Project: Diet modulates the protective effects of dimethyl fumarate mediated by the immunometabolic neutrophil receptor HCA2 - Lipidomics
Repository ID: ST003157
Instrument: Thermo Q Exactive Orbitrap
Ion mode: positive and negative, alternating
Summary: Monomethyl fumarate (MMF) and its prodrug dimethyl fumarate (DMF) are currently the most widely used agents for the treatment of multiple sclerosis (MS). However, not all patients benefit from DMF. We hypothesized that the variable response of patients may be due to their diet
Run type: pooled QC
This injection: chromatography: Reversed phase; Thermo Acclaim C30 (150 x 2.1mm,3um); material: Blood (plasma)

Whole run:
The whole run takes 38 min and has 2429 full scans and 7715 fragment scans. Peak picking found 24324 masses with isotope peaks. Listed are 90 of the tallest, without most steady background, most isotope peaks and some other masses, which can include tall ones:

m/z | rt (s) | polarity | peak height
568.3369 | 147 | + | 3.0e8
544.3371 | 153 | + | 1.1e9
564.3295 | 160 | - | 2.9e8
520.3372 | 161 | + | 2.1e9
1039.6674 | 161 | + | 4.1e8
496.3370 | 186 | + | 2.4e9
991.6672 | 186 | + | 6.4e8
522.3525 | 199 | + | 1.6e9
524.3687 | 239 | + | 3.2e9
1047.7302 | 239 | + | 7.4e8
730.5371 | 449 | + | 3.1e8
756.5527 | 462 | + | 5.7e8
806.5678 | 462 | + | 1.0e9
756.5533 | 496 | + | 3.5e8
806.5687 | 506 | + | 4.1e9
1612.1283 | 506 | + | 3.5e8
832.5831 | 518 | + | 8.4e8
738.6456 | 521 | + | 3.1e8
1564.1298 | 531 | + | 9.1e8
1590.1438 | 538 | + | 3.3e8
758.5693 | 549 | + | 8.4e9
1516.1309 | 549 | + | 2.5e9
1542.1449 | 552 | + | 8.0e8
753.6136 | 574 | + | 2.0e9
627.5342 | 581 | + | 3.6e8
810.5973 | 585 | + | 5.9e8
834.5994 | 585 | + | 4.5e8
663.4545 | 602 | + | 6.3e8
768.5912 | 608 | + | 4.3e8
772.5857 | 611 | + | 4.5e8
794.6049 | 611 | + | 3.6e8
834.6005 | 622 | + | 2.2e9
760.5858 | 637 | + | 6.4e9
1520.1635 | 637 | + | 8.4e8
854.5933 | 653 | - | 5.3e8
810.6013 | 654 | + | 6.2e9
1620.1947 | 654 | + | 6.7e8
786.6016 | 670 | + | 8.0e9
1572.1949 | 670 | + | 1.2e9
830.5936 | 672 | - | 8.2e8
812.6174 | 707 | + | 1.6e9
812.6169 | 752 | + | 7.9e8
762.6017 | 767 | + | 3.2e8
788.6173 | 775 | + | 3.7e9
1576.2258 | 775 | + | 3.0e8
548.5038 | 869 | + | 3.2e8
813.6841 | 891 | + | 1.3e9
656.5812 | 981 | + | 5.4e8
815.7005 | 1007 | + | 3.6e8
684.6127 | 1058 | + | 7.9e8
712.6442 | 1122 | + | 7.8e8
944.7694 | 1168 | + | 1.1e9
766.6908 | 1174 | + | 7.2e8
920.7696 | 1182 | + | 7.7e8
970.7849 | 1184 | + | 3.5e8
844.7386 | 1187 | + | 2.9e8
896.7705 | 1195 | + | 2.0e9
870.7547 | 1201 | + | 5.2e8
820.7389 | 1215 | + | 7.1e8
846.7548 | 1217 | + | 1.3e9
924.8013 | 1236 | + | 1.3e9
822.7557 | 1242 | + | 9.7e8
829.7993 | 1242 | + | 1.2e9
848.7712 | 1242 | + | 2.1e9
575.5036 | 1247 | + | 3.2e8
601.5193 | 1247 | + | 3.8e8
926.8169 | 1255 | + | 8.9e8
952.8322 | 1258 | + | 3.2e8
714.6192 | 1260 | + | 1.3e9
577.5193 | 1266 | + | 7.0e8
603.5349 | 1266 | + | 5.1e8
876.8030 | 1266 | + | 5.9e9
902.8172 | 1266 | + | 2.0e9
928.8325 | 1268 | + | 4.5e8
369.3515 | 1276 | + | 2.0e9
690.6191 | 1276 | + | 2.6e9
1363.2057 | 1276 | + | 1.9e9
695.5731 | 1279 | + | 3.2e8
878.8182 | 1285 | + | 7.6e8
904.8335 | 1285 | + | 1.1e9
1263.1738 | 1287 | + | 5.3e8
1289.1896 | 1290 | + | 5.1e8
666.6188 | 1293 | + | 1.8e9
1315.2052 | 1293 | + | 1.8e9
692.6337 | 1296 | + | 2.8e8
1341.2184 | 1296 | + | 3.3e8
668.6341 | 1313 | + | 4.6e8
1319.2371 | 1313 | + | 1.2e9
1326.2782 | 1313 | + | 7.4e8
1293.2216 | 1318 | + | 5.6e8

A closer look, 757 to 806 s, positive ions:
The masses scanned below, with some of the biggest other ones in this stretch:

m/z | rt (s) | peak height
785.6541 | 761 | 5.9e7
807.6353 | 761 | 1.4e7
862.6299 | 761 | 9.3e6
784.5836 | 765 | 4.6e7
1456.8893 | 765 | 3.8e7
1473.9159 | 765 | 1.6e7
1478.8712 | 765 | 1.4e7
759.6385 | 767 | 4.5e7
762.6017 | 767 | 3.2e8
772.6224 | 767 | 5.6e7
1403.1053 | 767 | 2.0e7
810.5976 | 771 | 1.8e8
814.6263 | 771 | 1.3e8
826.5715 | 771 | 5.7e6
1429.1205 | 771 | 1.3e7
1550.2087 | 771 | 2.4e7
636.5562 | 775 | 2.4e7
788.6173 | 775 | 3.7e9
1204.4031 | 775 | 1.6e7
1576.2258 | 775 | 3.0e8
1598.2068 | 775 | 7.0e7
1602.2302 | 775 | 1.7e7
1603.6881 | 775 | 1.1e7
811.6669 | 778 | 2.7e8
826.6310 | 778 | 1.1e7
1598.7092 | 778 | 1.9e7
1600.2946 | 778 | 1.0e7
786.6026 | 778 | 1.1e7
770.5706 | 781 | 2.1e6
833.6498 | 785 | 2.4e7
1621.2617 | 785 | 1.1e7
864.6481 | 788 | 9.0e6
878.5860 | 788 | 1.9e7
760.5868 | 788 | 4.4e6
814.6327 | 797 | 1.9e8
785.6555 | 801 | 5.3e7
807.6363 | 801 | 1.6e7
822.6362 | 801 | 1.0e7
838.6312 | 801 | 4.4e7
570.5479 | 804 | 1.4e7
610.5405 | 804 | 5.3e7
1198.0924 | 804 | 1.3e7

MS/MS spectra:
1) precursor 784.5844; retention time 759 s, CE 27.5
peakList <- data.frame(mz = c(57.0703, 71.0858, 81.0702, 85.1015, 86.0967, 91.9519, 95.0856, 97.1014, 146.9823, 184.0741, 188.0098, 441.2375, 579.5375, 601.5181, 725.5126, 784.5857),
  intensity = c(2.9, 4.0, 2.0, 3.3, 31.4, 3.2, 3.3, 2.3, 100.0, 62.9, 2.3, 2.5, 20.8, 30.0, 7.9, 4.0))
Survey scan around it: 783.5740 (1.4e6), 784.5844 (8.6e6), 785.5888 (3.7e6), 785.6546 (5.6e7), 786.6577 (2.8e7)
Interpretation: Level 3: C42H84NO8P | [M+Na]+ | PC 34:0 or isomer. Sum composition; the individual chains are not resolved.
Fragment ions: 71.0858 = C5H11+; 81.0702 = C6H9+; 85.1015 = C6H13+; 86.0967 = C5H12N+; 95.0856 = C7H11+; 97.1014 = C7H13+; 146.9823 = C2H5NaO4P+; 725.5126 = C39H75NaO8P+ loss of C3H9N; 784.5857 = C42H84NNaO8P+ precursor

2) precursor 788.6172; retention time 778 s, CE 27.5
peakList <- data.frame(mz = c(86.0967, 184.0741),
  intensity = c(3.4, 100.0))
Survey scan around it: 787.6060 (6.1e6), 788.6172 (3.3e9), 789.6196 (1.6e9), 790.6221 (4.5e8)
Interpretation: Likely formula C44H86NO8P ([M+H]+, ion C44H87NO8P+).
Fragment ions: 184.0741 = C5H15NO4P+

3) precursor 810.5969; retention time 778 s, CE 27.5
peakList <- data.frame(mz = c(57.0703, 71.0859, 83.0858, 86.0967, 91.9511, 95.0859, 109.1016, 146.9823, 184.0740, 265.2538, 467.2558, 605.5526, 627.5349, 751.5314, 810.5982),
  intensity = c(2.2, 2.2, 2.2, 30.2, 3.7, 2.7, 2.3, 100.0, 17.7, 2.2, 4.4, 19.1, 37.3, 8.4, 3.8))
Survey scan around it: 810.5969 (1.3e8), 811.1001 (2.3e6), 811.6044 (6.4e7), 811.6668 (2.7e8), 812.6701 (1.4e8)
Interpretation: Comes out with scan 2, and together they fit one molecule, C44H86NO8P, as [M+H]+ there and [M+Na]+ here. [M+Na]+ of PC 36:1, C44H86NO8P. Another ion of the same compound would help confirm this.
Fragment ions: 86.0967 = C5H12N+; 146.9823 = C2H5NaO4P+; 467.2558 = C23H41NaO6P+; 751.5314 = C41H77NaO8P+ loss of C3H9N; 810.5982 = C44H86NNaO8P+ precursor

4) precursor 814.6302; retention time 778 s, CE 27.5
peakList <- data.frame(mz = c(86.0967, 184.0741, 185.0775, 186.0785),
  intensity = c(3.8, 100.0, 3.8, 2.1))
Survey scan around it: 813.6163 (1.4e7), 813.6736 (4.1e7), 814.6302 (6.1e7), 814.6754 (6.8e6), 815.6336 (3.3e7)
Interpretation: Lipid: PC 38:2 (C46H88NO8P, [M+H]+). Only the total of carbons and double bonds is known.
Fragment ions: 184.0741 = C5H15NO4P+

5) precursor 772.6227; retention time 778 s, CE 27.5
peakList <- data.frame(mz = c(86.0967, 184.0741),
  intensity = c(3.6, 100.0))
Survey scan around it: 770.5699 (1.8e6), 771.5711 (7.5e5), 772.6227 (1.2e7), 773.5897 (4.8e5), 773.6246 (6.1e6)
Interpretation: [M+H]+ of PC O-36:2, C44H86NO7P.
Fragment ions: 184.0741 = C5H15NO4P+

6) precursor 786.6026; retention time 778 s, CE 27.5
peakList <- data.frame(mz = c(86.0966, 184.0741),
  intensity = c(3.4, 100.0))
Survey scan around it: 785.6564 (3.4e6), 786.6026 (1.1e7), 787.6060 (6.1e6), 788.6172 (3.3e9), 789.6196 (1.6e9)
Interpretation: Fragments are those of a phosphatidylcholine. Mass fits PC 36:2, C44H84NO8P, as [M+H]+.
Fragment ions: 184.0741 = C5H15NO4P+

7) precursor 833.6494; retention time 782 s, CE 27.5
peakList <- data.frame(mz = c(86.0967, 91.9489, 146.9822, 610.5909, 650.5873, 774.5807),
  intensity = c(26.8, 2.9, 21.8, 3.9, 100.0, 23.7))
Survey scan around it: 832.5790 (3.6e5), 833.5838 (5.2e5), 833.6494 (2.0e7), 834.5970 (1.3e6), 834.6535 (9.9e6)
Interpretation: Likely formula C47H91N2O6P ([M+Na]+, ion C47H91N2NaO6P+).
Fragment ions: 86.0967 = C5H12N+; 146.9822 = C2H5NaO4P+; 774.5807 = C44H82NNaO6P+ loss of C3H9N

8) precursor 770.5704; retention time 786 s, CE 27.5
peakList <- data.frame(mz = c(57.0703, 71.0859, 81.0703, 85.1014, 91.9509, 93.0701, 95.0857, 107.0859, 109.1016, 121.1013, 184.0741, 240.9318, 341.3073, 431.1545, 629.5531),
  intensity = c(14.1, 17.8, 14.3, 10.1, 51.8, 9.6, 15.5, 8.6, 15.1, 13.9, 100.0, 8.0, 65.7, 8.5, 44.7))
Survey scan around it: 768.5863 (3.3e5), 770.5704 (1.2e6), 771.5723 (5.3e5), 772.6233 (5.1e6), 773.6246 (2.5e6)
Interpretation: Ion formula C43H81NO8P+; adduct and structure open.
Fragment ions: 57.0703 = C4H9+; 71.0859 = C5H11+; 81.0703 = C6H9+; 85.1014 = C6H13+; 93.0701 = C7H9+; 95.0857 = C7H11+; 107.0859 = C8H11+; 109.1016 = C8H13+; 121.1013 = C9H13+; 184.0741 = C5H15NO4P+; 341.3073 = C21H41O3+; 629.5531 = C41H73O4+ loss of C2H8NO4P

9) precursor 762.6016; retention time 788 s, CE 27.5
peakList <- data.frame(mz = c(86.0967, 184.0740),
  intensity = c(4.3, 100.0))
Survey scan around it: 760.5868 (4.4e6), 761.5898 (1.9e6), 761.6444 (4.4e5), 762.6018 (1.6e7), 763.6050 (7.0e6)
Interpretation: This mass peaks at the same time as that of scan 1, and the two masses fit one molecule, C42H84NO8P, as [M+Na]+ there and [M+H]+ here. [M+H]+ of PC 34:0, C42H84NO8P.
Fragment ions: 86.0967 = C5H12N+; 184.0740 = C5H15NO4P+

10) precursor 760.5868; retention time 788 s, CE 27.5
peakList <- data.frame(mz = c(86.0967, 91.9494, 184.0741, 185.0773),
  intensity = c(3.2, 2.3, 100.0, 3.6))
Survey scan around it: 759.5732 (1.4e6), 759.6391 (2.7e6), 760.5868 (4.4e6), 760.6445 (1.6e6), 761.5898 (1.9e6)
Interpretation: Lipid: PC 34:1 (C42H82NO8P, [M+H]+). Sum composition; the individual chains are not resolved.
Fragment ions: 184.0741 = C5H15NO4P+

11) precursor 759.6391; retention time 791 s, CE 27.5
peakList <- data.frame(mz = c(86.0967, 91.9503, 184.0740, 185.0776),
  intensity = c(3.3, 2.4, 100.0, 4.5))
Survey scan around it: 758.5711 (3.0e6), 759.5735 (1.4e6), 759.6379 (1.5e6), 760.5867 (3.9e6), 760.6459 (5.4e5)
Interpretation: [M+H]+ of SM 38:1;O2, C43H87N2O6P.
Fragment ions: 184.0740 = C5H15NO4P+

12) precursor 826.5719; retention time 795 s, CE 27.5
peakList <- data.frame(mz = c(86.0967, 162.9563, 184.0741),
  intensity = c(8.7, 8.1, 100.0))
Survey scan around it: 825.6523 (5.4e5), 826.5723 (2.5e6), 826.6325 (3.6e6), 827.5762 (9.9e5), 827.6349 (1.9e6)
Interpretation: This mass peaks at the same time as that of scan 3, and together they fit one molecule, C44H86NO8P, as [M+Na]+ there and [M+K]+ here. [M+K]+ of PC 36:1, C44H86NO8P. Another ion of the same compound would help confirm this.
Fragment ions: 86.0967 = C5H12N+; 162.9563 = C2H5KO4P+

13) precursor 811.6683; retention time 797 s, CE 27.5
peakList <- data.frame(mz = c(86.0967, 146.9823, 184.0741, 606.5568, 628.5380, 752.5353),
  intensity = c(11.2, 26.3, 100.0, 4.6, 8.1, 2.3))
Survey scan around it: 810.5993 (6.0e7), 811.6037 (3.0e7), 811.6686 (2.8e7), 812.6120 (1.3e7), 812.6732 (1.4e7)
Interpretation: [M+H]+ of SM 42:3;O2, C47H91N2O6P.
Fragment ions: 86.0967 = C5H12N+; 184.0741 = C5H15NO4P+; 606.5568 = C35H77NO4P+

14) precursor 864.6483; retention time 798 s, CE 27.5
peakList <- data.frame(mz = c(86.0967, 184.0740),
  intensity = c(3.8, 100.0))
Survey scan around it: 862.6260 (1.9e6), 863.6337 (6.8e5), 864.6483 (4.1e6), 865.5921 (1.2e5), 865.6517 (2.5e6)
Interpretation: Likely formula C50H90NO8P ([M+H]+, ion C50H91NO8P+). Class: Glycerophospholipids.
Fragment ions: 184.0740 = C5H15NO4P+

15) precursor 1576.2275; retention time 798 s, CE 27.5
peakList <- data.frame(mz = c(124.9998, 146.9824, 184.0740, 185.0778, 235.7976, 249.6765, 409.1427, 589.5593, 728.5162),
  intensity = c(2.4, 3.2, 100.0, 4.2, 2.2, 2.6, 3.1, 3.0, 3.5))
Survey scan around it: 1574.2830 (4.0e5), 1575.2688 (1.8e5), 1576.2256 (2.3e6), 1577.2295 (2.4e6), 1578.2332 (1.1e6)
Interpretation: This mass peaks at the same time as that of scan 2, and together they fit one molecule, C44H86NO8P, as [M+H]+ there and [2M+H]+ here. Likely the lipid PC 36:1 (C44H86NO8P, [2M+H]+). Another ion of the same compound would help confirm this.
Fragment ions: 184.0740 = C5H15NO4P+

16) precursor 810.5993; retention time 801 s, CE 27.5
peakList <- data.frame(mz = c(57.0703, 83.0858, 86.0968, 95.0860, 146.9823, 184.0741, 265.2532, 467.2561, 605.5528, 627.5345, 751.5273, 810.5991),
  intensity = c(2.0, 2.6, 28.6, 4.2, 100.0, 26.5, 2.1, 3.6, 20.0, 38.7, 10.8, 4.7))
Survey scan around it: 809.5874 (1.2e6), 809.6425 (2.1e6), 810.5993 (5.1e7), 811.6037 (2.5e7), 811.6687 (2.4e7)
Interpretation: This mass peaks at the same time as that of scan 2, and the two masses fit one molecule, C44H86NO8P, as [M+H]+ there and [M+Na]+ here. So this ion is probably C44H86NNaO8P+.
Fragment ions: 86.0968 = C5H12N+; 95.0860 = C7H11+; 146.9823 = C2H5NaO4P+; 751.5273 = C41H77NaO8P+ loss of C3H9N; 810.5991 = C44H86NNaO8P+ precursor

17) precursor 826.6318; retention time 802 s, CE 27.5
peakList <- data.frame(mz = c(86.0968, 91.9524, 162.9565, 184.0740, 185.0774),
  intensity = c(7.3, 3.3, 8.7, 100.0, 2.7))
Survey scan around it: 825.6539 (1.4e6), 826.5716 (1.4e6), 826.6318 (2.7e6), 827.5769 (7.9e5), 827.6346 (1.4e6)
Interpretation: Ion formula C47H89NO8P+; adduct and structure open.
Fragment ions: 86.0968 = C5H12N+; 184.0740 = C5H15NO4P+

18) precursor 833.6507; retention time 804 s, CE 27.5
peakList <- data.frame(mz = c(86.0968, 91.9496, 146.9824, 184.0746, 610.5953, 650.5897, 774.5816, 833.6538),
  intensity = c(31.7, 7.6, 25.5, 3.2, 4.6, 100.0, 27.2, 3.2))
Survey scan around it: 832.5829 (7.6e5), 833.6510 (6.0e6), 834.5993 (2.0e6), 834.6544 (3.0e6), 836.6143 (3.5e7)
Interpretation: Likely formula C47H91N2O6P ([M+Na]+, ion C47H91N2NaO6P+).
Fragment ions: 86.0968 = C5H12N+; 146.9824 = C2H5NaO4P+; 774.5816 = C44H82NNaO6P+ loss of C3H9N; 833.6538 = C47H91N2NaO6P+ precursor

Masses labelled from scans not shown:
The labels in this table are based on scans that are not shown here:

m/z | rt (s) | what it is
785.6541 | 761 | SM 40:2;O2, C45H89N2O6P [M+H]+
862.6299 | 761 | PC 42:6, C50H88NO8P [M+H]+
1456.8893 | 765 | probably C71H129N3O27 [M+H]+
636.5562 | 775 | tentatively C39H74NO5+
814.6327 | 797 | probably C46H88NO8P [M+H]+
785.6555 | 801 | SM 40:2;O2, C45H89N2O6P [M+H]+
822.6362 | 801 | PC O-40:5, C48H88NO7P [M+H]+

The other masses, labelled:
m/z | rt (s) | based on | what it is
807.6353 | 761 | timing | probably [M+Na]+ of the molecule that gives 785.6541 (SM 40:2;O2)
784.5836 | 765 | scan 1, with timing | probably [M+Na]+ of the molecule that gives 762.6017 (PC 34:0)
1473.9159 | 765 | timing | probably [M+NH4]+ of the molecule that gives 1456.8893 (C71H129N3O27)
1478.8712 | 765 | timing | probably [M+Na]+ of the molecule that gives 1456.8893 (C71H129N3O27)
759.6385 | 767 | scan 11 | SM 38:1;O2, C43H87N2O6P [M+H]+
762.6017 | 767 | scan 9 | PC 34:0, C42H84NO8P [M+H]+
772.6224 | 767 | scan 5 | PC O-36:2, C44H86NO7P [M+H]+
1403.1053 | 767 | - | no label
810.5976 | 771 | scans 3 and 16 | likely PC 36:1, C44H86NO8P [M+Na]+
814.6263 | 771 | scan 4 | PC 38:2, C46H88NO8P [M+H]+
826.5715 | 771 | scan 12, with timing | probably [M+K]+ of the molecule that gives 810.5976 (likely PC 36:1)
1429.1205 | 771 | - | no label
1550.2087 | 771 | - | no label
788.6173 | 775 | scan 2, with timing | probably [M+H]+ of the molecule that gives 810.5976 (likely PC 36:1)
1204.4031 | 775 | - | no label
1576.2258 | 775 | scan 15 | likely PC 36:1, C44H86NO8P [2M+H]+
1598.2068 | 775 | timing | probably [2M+Na]+ of the molecule that gives 810.5976 (likely PC 36:1)
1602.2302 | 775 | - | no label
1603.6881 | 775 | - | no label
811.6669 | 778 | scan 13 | SM 42:3;O2, C47H91N2O6P [M+H]+
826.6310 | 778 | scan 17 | C47H89NO8P+
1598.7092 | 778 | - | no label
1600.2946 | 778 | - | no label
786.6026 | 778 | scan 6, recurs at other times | PC 36:2, C44H84NO8P [M+H]+ (perhaps background, or a peak's tail)
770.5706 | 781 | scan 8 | C43H81NO8P+
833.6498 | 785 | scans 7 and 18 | probably C47H91N2O6P [M+Na]+
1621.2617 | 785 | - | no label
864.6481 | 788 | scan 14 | probably C50H90NO8P [M+H]+
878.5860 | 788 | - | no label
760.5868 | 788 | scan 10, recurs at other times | PC 34:1, C42H82NO8P [M+H]+ (perhaps background, or a peak's tail)
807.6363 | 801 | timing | probably [M+Na]+ of the molecule that gives 785.6555 (SM 40:2;O2)
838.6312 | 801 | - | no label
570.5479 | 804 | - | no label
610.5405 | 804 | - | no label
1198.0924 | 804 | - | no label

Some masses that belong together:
- At 761 s, 2 masses probably come from one molecule, SM 40:2;O2 (C45H89N2O6P): 785.6541 [M+H]+ and 807.6353 [M+Na]+.
- At 765 s, 3 masses probably come from one molecule, C71H129N3O27: 1456.8893 [M+H]+, 1478.8712 [M+Na]+ and 1473.9159 [M+NH4]+.
- At 767 s, 2 masses probably come from one molecule, PC 34:0 (C42H84NO8P): 762.6017 [M+H]+ and 784.5836 [M+Na]+.
- At 771 s, 4 masses probably come from one molecule, likely PC 36:1 (C44H86NO8P): 810.5976 [M+Na]+, 788.6173 [M+H]+, 826.5715 [M+K]+ and 1598.2068 [2M+Na]+.
- At 801 s, 2 masses probably come from one molecule, SM 40:2;O2 (C45H89N2O6P): 785.6555 [M+H]+ and 807.6363 [M+Na]+.